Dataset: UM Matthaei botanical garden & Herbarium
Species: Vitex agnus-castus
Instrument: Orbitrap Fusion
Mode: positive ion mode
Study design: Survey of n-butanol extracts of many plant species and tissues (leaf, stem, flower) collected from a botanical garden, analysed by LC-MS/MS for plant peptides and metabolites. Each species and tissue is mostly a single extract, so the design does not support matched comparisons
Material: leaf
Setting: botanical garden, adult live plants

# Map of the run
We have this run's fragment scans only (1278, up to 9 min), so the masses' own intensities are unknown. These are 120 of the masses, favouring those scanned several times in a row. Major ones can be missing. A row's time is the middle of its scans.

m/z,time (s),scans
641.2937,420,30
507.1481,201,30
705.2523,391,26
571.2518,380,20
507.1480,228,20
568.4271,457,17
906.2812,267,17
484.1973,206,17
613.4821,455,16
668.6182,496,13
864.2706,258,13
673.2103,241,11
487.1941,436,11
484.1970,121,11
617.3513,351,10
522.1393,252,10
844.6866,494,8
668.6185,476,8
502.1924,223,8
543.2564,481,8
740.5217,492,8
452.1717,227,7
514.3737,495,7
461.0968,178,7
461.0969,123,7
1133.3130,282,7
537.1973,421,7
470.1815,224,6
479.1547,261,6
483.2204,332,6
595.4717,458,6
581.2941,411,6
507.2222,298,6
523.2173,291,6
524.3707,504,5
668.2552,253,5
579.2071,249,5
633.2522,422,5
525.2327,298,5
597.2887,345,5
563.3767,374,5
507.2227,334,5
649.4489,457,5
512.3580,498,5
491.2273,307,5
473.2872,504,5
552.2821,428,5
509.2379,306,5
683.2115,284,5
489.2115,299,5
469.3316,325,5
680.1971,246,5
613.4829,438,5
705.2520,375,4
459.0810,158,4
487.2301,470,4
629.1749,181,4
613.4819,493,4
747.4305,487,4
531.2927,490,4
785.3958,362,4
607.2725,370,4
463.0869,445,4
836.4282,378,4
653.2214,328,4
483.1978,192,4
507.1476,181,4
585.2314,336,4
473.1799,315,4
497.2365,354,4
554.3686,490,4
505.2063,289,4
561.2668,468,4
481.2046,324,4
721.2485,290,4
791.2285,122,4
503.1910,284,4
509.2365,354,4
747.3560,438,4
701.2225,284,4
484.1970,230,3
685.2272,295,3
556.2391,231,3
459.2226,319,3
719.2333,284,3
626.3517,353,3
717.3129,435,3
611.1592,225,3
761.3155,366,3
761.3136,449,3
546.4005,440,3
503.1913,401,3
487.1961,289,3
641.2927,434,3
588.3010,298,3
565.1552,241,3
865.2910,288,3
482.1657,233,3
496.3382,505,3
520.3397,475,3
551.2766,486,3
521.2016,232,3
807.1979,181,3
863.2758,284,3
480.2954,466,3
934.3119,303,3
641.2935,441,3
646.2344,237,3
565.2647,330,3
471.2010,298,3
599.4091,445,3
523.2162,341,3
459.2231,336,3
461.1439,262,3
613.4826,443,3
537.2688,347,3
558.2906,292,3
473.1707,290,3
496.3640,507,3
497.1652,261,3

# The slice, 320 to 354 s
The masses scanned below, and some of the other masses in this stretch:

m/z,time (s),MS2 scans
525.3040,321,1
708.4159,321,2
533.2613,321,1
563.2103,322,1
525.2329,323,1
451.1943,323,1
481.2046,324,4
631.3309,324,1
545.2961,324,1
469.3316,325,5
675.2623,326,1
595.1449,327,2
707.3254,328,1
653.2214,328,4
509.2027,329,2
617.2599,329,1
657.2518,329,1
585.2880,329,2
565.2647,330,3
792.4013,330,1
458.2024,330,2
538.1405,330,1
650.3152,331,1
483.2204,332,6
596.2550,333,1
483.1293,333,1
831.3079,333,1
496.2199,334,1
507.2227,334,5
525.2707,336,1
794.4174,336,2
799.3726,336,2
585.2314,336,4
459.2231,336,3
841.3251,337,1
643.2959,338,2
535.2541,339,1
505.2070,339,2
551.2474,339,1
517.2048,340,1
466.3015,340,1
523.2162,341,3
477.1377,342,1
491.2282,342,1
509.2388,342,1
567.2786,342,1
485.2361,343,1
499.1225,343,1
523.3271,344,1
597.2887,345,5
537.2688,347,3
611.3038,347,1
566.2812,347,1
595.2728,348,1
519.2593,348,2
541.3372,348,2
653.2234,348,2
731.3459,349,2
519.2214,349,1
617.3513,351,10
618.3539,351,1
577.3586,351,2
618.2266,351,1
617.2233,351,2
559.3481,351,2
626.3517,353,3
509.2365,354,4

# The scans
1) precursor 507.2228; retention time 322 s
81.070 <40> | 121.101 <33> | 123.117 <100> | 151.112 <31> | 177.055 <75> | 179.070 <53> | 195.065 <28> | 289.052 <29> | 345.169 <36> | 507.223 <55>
Composition C26H35O10+; not identified further.
Assigned peaks:
- 81.070 C6H9+
- 121.101 C9H13+
- 123.117 C9H15+
- 151.112 C10H15O+
- 177.055 C10H9O3+
- 179.070 C10H11O3+
- 195.065 C10H11O4+
- 345.169 C20H25O5+ (C6H10O5 lost)
- 507.223 precursor

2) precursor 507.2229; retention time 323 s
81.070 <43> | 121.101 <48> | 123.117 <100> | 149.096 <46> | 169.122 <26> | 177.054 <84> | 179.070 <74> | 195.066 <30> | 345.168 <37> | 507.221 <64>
Composition C26H35O10+; not identified further.
Assigned peaks:
- 81.070 C6H9+
- 121.101 C9H13+
- 123.117 C9H15+
- 149.096 C10H13O+
- 169.122 C10H17O2+
- 177.054 C10H9O3+
- 179.070 C10H11O3+
- 195.066 C10H11O4+
- 345.168 C20H25O5+ (C6H10O5 lost)
- 507.221 precursor

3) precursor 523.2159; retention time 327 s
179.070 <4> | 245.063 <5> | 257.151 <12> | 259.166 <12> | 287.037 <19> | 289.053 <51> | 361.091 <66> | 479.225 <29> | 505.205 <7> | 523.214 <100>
Best ion formula, uncertain: C24H36NaO11+.
Assigned peaks:
- 179.070 C10H11O3+
- 245.063 C8H14NaO7+
- 257.151 C15H22NaO2+
- 259.166 C15H24NaO2+
- 287.037 C9H12NaO9+
- 289.053 C9H14NaO9+
- 361.091 C16H18NaO8+ (C8H18O3 lost)
- 479.225 C23H36NaO9+ (CO2 lost)
- 505.205 C24H34NaO10+ (H2O lost)
- 523.214 precursor

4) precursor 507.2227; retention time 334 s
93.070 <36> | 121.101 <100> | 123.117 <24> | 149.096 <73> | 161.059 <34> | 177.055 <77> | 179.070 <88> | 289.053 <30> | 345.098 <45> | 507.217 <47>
Composition C26H35O10+; not identified further.
Assigned peaks:
- 93.070 C7H9+
- 121.101 C9H13+
- 123.117 C9H15+
- 149.096 C10H13O+
- 161.059 C10H9O2+
- 177.055 C10H9O3+
- 179.070 C10H11O3+
- 345.098 C18H17O7+ (C8H18O3 lost)

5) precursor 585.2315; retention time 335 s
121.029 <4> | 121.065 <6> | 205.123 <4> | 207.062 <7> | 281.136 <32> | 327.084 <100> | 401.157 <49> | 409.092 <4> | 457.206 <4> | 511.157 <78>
Best ion formula, uncertain: C31H37O11+. A better scan would help confirm this.

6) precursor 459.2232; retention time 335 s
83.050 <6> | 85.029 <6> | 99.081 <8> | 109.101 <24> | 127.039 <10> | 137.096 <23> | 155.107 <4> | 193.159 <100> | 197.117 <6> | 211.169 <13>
Composition C22H35O10+; not identified further.
Assigned peaks:
- 83.050 C5H7O+
- 85.029 C4H5O2+
- 99.081 C6H11O+
- 109.101 C8H13+
- 127.039 C6H7O3+
- 137.096 C9H13O+
- 155.107 C9H15O2+
- 193.159 C13H21O+
- 197.117 C11H17O3+
- 211.169 C13H23O2+

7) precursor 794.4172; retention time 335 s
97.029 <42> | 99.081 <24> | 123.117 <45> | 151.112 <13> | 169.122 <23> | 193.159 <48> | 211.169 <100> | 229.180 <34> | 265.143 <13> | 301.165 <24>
Low-mass fragments fit 123.117 C9H15+, 99.081 C6H11O+, 97.029 C5H5O2+.

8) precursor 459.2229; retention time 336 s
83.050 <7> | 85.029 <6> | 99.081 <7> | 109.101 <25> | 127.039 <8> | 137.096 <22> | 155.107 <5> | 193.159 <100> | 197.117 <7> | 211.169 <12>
Composition C22H35O10+; not identified further.
Assigned peaks:
- 83.050 C5H7O+
- 85.029 C4H5O2+
- 99.081 C6H11O+
- 109.101 C8H13+
- 127.039 C6H7O3+
- 137.096 C9H13O+
- 155.107 C9H15O2+
- 193.159 C13H21O+
- 197.117 C11H17O3+
- 211.169 C13H23O2+

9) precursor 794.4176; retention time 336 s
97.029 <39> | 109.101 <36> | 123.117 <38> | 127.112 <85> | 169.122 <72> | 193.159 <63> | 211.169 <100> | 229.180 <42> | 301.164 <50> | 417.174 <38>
Low-mass fragments fit 127.112 C8H15O+, 123.117 C9H15+, 109.101 C8H13+, 97.029 C5H5O2+.

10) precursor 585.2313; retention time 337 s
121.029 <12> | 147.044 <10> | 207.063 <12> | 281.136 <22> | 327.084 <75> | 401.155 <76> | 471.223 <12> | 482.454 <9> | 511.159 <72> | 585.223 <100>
Ranked ion formulas (unconfirmed): C29H38NaO11+, score 0.46.

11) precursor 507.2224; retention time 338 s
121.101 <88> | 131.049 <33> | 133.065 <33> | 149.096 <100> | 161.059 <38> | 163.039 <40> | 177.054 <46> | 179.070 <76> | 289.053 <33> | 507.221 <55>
Composition C26H35O10+; not identified further.
Assigned peaks:
- 121.101 C9H13+
- 131.049 C9H7O+
- 133.065 C9H9O+
- 149.096 C10H13O+
- 161.059 C10H9O2+
- 163.039 C9H7O3+
- 177.054 C10H9O3+
- 179.070 C10H11O3+
- 507.221 precursor

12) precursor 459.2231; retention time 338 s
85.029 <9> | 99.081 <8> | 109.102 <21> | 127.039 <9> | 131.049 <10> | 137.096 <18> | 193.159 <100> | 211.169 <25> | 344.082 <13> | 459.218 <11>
Likely formula C22H34O10 ([M+H]+, ion C22H35O10+).
Chance of each structure for C22H34O10 [M+H]+:
- CC1=CC(=O)CC(C)(C)C1CCC(C)OC1OC(COC(=O)CC(=O)O)C(O)C(O)C1O, p=30%
- other, p=70%
Assigned peaks:
- 85.029 C4H5O2+
- 99.081 C6H11O+
- 109.102 C8H13+
- 127.039 C6H7O3+
- 131.049 C9H7O+
- 137.096 C9H13O+
- 193.159 C13H21O+
- 211.169 C13H23O2+
- 459.218 precursor

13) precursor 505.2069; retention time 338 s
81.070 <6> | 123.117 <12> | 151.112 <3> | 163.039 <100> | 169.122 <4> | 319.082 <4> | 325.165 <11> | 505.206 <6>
Composition C26H33O10+; not identified further. Class: Organooxygen compounds.
Assigned peaks:
- 81.070 C6H9+
- 123.117 C9H15+
- 163.039 C9H7O3+
- 169.122 C10H17O2+
- 319.082 C16H15O7+ (C10H18O3 lost)
- 325.165 C17H25O6+ (C9H8O4 lost)
- 505.206 precursor

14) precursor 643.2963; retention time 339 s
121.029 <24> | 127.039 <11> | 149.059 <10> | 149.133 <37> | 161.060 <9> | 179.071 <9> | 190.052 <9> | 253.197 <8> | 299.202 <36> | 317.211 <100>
Best ion formula, uncertain: C31H47O14+. This ion alone may not settle the call.
Assigned peaks:
- 121.029 C7H5O2+
- 127.039 C6H7O3+
- 149.059 C9H9O2+
- 149.133 C11H17+
- 161.060 C10H9O2+
- 179.071 C10H11O3+
- 253.197 C19H25+
- 299.202 C20H27O2+
- 317.211 C20H29O3+

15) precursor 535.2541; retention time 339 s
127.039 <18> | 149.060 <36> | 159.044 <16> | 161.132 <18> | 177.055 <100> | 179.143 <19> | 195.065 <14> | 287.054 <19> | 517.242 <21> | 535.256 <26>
Composition C28H39O10+; not identified further.
Assigned peaks:
- 127.039 C6H7O3+
- 149.060 C9H9O2+
- 159.044 C10H7O2+
- 161.132 C12H17+
- 177.055 C10H9O3+
- 179.143 C12H19O+
- 195.065 C10H11O4+
- 287.054 C15H11O6+
- 517.242 C28H37O9+ (H2O lost)
- 535.256 precursor

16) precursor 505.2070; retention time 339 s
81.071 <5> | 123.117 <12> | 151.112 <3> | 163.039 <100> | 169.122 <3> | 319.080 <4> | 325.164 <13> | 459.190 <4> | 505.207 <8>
Composition C26H33O10+; not identified further. Class: Organooxygen compounds.
Assigned peaks:
- 81.071 C6H9+
- 123.117 C9H15+
- 163.039 C9H7O3+
- 325.164 C17H25O6+ (C9H8O4 lost)
- 505.207 precursor

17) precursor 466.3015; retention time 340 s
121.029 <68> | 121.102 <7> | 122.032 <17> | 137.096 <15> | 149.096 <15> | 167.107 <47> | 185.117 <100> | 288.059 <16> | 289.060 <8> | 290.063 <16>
Low-mass fragments fit 137.096 C9H13O+, 121.102 C9H13+.

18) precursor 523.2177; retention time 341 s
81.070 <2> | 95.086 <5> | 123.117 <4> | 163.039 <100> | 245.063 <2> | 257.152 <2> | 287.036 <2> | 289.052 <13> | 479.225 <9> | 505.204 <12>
Best ion formula, uncertain: C26H35O11+.
Assigned peaks:
- 95.086 C7H11+
- 123.117 C9H15+
- 163.039 C9H7O3+

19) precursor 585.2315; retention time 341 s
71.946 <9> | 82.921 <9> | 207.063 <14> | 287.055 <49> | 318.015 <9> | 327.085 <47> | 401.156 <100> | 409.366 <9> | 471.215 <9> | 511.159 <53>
Best ion formula, uncertain: C31H37O11+. A better scan would help confirm this.

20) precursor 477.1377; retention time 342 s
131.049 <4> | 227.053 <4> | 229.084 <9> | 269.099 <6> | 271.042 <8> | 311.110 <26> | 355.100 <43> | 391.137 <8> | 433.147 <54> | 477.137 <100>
Likely formula C21H26O11 ([M+Na]+, ion C21H26NaO11+).
Chance of each structure for C21H26O11 [M+Na]+:
- CC(=CCOC(=O)c1ccccc1)COC1OC(COC(=O)CC(=O)O)C(O)C(O)C1O (in silico), p=15%
- other, p=85%
Assigned peaks:
- 131.049 C9H7O+
- 227.053 C8H12NaO6+
- 229.084 C12H14NaO3+
- 269.099 C11H18NaO6+
- 271.042 C9H12NaO8+
- 311.110 C13H20NaO7+ (C8H6O4 lost)
- 355.100 C14H20NaO9+ (C7H6O2 lost)
- 391.137 C18H24NaO8+ (C3H2O3 lost)
- 433.147 C20H26NaO9+ (CO2 lost)
- 477.137 precursor

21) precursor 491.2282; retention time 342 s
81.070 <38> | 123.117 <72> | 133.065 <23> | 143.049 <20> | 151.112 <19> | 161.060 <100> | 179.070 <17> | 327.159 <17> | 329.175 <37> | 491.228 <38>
Best ion formula, uncertain: C26H35O9+.
Assigned peaks:
- 81.070 C6H9+
- 123.117 C9H15+
- 133.065 C9H9O+
- 143.049 C10H7O+
- 151.112 C10H15O+
- 161.060 C10H9O2+
- 179.070 C10H11O3+
- 327.159 C20H23O4+ (C6H12O5 lost)
- 329.175 C20H25O4+ (C6H10O5 lost)
- 491.228 precursor

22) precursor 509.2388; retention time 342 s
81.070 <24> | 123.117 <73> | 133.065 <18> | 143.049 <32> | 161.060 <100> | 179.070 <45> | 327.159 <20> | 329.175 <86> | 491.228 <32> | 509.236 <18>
Composition C26H37O10+; not identified further.
Assigned peaks:
- 81.070 C6H9+
- 123.117 C9H15+
- 133.065 C9H9O+
- 143.049 C10H7O+
- 161.060 C10H9O2+
- 179.070 C10H11O3+
- 327.159 C20H23O4+ (C6H14O6 lost)
- 329.175 C20H25O4+ (C6H12O6 lost)
- 491.228 C26H35O9+ (H2O lost)
- 509.236 precursor

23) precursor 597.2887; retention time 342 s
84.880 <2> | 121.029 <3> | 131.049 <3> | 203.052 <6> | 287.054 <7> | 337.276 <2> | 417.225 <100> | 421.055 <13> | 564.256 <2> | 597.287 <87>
Likely formula C28H46O12 ([M+Na]+, ion C28H46NaO12+).
Assigned peaks:
- 203.052 C6H12NaO6+
- 417.225 C22H34NaO6+ (C6H12O6 lost)
- 597.287 precursor

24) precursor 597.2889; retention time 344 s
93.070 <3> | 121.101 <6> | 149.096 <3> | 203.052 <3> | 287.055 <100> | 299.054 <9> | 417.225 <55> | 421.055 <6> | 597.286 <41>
Likely formula C28H46O12 ([M+Na]+, ion C28H46NaO12+).
Assigned peaks:
- 121.101 C9H13+
- 287.055 C15H11O6+
- 417.225 C22H34NaO6+ (C6H12O6 lost)
- 597.286 precursor

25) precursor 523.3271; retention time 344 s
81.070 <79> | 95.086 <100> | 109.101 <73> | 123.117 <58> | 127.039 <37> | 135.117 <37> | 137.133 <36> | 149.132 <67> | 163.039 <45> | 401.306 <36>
Best ion formula, uncertain: C29H47O8+.
Assigned peaks:
- 81.070 C6H9+
- 95.086 C7H11+
- 109.101 C8H13+
- 123.117 C9H15+
- 127.039 C6H7O3+
- 135.117 C10H15+
- 137.133 C10H17+
- 149.132 C11H17+
- 163.039 C9H7O3+
- 401.306 C26H41O3+ (C3H6O5 lost)

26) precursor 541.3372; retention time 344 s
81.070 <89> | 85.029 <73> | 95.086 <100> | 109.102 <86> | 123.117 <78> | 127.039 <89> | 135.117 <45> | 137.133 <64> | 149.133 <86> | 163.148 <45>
Composition C29H49O9+; not identified further.
Assigned peaks:
- 81.070 C6H9+
- 85.029 C4H5O2+
- 95.086 C7H11+
- 109.102 C8H13+
- 123.117 C9H15+
- 127.039 C6H7O3+
- 135.117 C10H15+
- 137.133 C10H17+
- 149.133 C11H17+
- 163.148 C12H19+

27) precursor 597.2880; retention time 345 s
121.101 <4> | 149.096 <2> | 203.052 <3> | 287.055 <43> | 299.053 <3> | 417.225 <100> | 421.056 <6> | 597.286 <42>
Likely formula C28H46O12 ([M+Na]+, ion C28H46NaO12+).
Assigned peaks:
- 121.101 C9H13+
- 287.055 C15H11O6+
- 417.225 C22H34NaO6+ (C6H12O6 lost)
- 597.286 precursor

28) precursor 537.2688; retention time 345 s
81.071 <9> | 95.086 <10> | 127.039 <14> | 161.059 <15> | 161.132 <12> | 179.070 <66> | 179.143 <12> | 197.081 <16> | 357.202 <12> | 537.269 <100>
Best ion formula, uncertain: C28H41O10+.
Assigned peaks:
- 81.071 C6H9+
- 95.086 C7H11+
- 127.039 C6H7O3+
- 161.059 C10H9O2+
- 161.132 C12H17+
- 179.070 C10H11O3+
- 179.143 C12H19O+
- 197.081 C10H13O4+
- 537.269 precursor

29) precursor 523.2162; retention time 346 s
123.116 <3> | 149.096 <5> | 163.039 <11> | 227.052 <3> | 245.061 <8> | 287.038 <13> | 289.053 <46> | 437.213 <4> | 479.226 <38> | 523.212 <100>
Likely formula C24H36O11 ([M+Na]+, ion C24H36NaO11+).
Assigned peaks:
- 123.116 C9H15+
- 149.096 C10H13O+
- 163.039 C9H7O3+
- 227.052 C8H12NaO6+
- 287.038 C9H12NaO9+
- 289.053 C9H14NaO9+
- 437.213 C21H34NaO8+ (C3H2O3 lost)
- 479.226 C23H36NaO9+ (CO2 lost)
- 523.212 precursor

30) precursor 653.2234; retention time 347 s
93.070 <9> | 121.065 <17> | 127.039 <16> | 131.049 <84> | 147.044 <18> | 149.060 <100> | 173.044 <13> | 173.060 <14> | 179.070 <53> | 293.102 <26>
Ranked ion formulas (unconfirmed): C34H37O13+, score 0.60. Top candidate: [M+H]+ of C34H36O13. Under C34H37O13+: fragment formulas: 293.102 C15H17O6+, 179.070 C10H11O3+, 173.060 C11H9O2+, 173.044 C7H9O5+, 149.060 C9H9O2+, 147.044 C9H7O2+, 131.049 C9H7O+, 127.039 C6H7O3+, 121.065 C8H9O+, 93.070 C7H9+.

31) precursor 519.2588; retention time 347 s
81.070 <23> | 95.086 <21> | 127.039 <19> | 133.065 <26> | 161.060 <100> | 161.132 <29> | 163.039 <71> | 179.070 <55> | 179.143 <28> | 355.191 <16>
Best ion formula, uncertain: C28H39O9+.
Assigned peaks:
- 81.070 C6H9+
- 95.086 C7H11+
- 127.039 C6H7O3+
- 133.065 C9H9O+
- 161.060 C10H9O2+
- 161.132 C12H17+
- 163.039 C9H7O3+
- 179.070 C10H11O3+
- 179.143 C12H19O+
- 355.191 C22H27O4+ (C6H12O5 lost)

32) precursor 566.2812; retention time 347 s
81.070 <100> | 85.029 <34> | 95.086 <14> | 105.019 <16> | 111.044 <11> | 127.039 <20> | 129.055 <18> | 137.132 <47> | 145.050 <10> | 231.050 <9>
Likely formula C25H40O13 ([M+NH4]+, ion C25H44NO13+).
Assigned peaks:
- 81.070 C6H9+
- 85.029 C4H5O2+
- 95.086 C7H11+
- 105.019 C3H5O4+
- 111.044 C6H7O2+
- 127.039 C6H7O3+
- 129.055 C6H9O3+
- 137.132 C10H17+
- 145.050 C6H9O4+
- 231.050 C9H11O7+

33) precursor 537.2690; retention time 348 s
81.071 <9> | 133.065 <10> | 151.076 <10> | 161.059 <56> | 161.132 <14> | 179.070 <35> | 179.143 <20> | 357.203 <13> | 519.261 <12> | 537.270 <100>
Best ion formula, uncertain: C28H41O10+.
Assigned peaks:
- 81.071 C6H9+
- 133.065 C9H9O+
- 151.076 C9H11O2+
- 161.059 C10H9O2+
- 161.132 C12H17+
- 179.070 C10H11O3+
- 179.143 C12H19O+
- 519.261 C28H39O9+ (H2O lost)
- 537.270 precursor

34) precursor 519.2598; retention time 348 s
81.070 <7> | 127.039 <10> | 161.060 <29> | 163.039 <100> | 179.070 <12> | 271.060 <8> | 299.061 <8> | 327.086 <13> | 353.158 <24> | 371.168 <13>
Best ion formula, uncertain: C28H39O9+.
Assigned peaks:
- 81.070 C6H9+
- 127.039 C6H7O3+
- 161.060 C10H9O2+
- 163.039 C9H7O3+
- 179.070 C10H11O3+
- 271.060 C15H11O5+

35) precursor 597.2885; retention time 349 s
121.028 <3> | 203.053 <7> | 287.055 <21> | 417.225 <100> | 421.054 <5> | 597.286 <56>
Likely formula C28H46O12 ([M+Na]+, ion C28H46NaO12+).
Assigned peaks:
- 203.053 C6H12NaO6+
- 287.055 C15H11O6+
- 417.225 C22H34NaO6+ (C6H12O6 lost)
- 597.286 precursor

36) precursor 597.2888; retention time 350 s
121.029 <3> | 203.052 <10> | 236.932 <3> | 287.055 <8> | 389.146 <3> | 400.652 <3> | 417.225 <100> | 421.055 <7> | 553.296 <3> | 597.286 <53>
Likely formula C28H46O12 ([M+Na]+, ion C28H46NaO12+).
Assigned peaks:
- 203.052 C6H12NaO6+
- 287.055 C15H11O6+
- 417.225 C22H34NaO6+ (C6H12O6 lost)
- 597.286 precursor

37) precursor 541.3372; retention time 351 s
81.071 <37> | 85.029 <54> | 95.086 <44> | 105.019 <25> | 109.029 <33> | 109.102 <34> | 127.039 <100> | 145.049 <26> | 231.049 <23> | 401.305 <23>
Composition C29H49O9+; not identified further.
Assigned peaks:
- 81.071 C6H9+
- 85.029 C4H5O2+
- 95.086 C7H11+
- 105.019 C3H5O4+
- 109.029 C6H5O2+
- 109.102 C8H13+
- 127.039 C6H7O3+
- 145.049 C6H9O4+
- 231.049 C9H11O7+
- 401.305 C26H41O3+ (C3H8O6 lost)

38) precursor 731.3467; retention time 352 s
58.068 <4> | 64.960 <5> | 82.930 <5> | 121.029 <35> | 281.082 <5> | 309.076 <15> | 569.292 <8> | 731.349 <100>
Best ion formula, uncertain: C33H56NaO16+. This ion alone may not settle the call.
Assigned peaks:
- 121.029 C7H5O2+
- 281.082 C17H13O4+
- 309.076 C18H13O5+
- 569.292 C27H46NaO11+ (C6H10O5 lost)
- 731.349 precursor

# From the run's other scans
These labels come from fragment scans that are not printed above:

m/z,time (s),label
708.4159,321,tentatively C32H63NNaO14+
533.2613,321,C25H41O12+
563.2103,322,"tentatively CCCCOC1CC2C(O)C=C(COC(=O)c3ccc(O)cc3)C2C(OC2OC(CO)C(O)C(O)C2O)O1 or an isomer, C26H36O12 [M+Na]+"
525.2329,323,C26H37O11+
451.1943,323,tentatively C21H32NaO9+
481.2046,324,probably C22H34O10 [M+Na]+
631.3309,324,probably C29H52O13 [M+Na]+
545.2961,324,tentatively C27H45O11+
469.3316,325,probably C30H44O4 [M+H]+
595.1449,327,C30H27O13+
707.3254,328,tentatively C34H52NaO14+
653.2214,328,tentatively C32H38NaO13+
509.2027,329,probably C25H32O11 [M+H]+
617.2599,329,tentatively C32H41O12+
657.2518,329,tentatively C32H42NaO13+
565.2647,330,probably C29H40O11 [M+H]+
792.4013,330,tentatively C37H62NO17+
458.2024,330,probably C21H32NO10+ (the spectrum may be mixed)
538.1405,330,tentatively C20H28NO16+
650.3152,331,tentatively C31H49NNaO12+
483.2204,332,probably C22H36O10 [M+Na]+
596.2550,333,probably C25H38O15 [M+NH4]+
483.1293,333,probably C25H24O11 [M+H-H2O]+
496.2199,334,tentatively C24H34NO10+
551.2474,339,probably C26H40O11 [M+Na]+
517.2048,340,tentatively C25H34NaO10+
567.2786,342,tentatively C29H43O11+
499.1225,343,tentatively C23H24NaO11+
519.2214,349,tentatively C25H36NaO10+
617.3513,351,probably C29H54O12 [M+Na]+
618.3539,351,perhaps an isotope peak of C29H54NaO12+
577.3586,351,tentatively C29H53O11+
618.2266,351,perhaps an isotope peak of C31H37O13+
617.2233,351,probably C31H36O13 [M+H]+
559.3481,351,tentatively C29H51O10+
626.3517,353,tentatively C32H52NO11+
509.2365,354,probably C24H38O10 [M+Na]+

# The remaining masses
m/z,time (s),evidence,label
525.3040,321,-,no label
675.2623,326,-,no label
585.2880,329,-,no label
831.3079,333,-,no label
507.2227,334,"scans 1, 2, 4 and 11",C26H35O10+
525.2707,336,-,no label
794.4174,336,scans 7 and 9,no label
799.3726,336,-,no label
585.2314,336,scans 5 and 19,tentatively C31H37O11+
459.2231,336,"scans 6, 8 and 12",probably C22H34O10 [M+H]+
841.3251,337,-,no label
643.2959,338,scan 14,tentatively C31H47O14+
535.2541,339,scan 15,C28H39O10+
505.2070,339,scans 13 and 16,C26H33O10+
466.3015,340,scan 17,no label
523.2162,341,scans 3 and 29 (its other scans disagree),probably C24H36O11 [M+Na]+
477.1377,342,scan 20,probably C21H26O11 [M+Na]+
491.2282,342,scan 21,tentatively C26H35O9+
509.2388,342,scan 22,C26H37O10+
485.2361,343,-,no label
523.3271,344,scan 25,tentatively C29H47O8+
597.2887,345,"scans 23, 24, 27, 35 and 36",probably C28H46O12 [M+Na]+
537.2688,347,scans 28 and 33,tentatively C28H41O10+
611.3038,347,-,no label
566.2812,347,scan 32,probably C25H40O13 [M+NH4]+
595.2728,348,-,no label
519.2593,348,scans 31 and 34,tentatively C28H39O9+
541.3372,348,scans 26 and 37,C29H49O9+
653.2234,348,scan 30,no label
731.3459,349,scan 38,tentatively C33H56NaO16+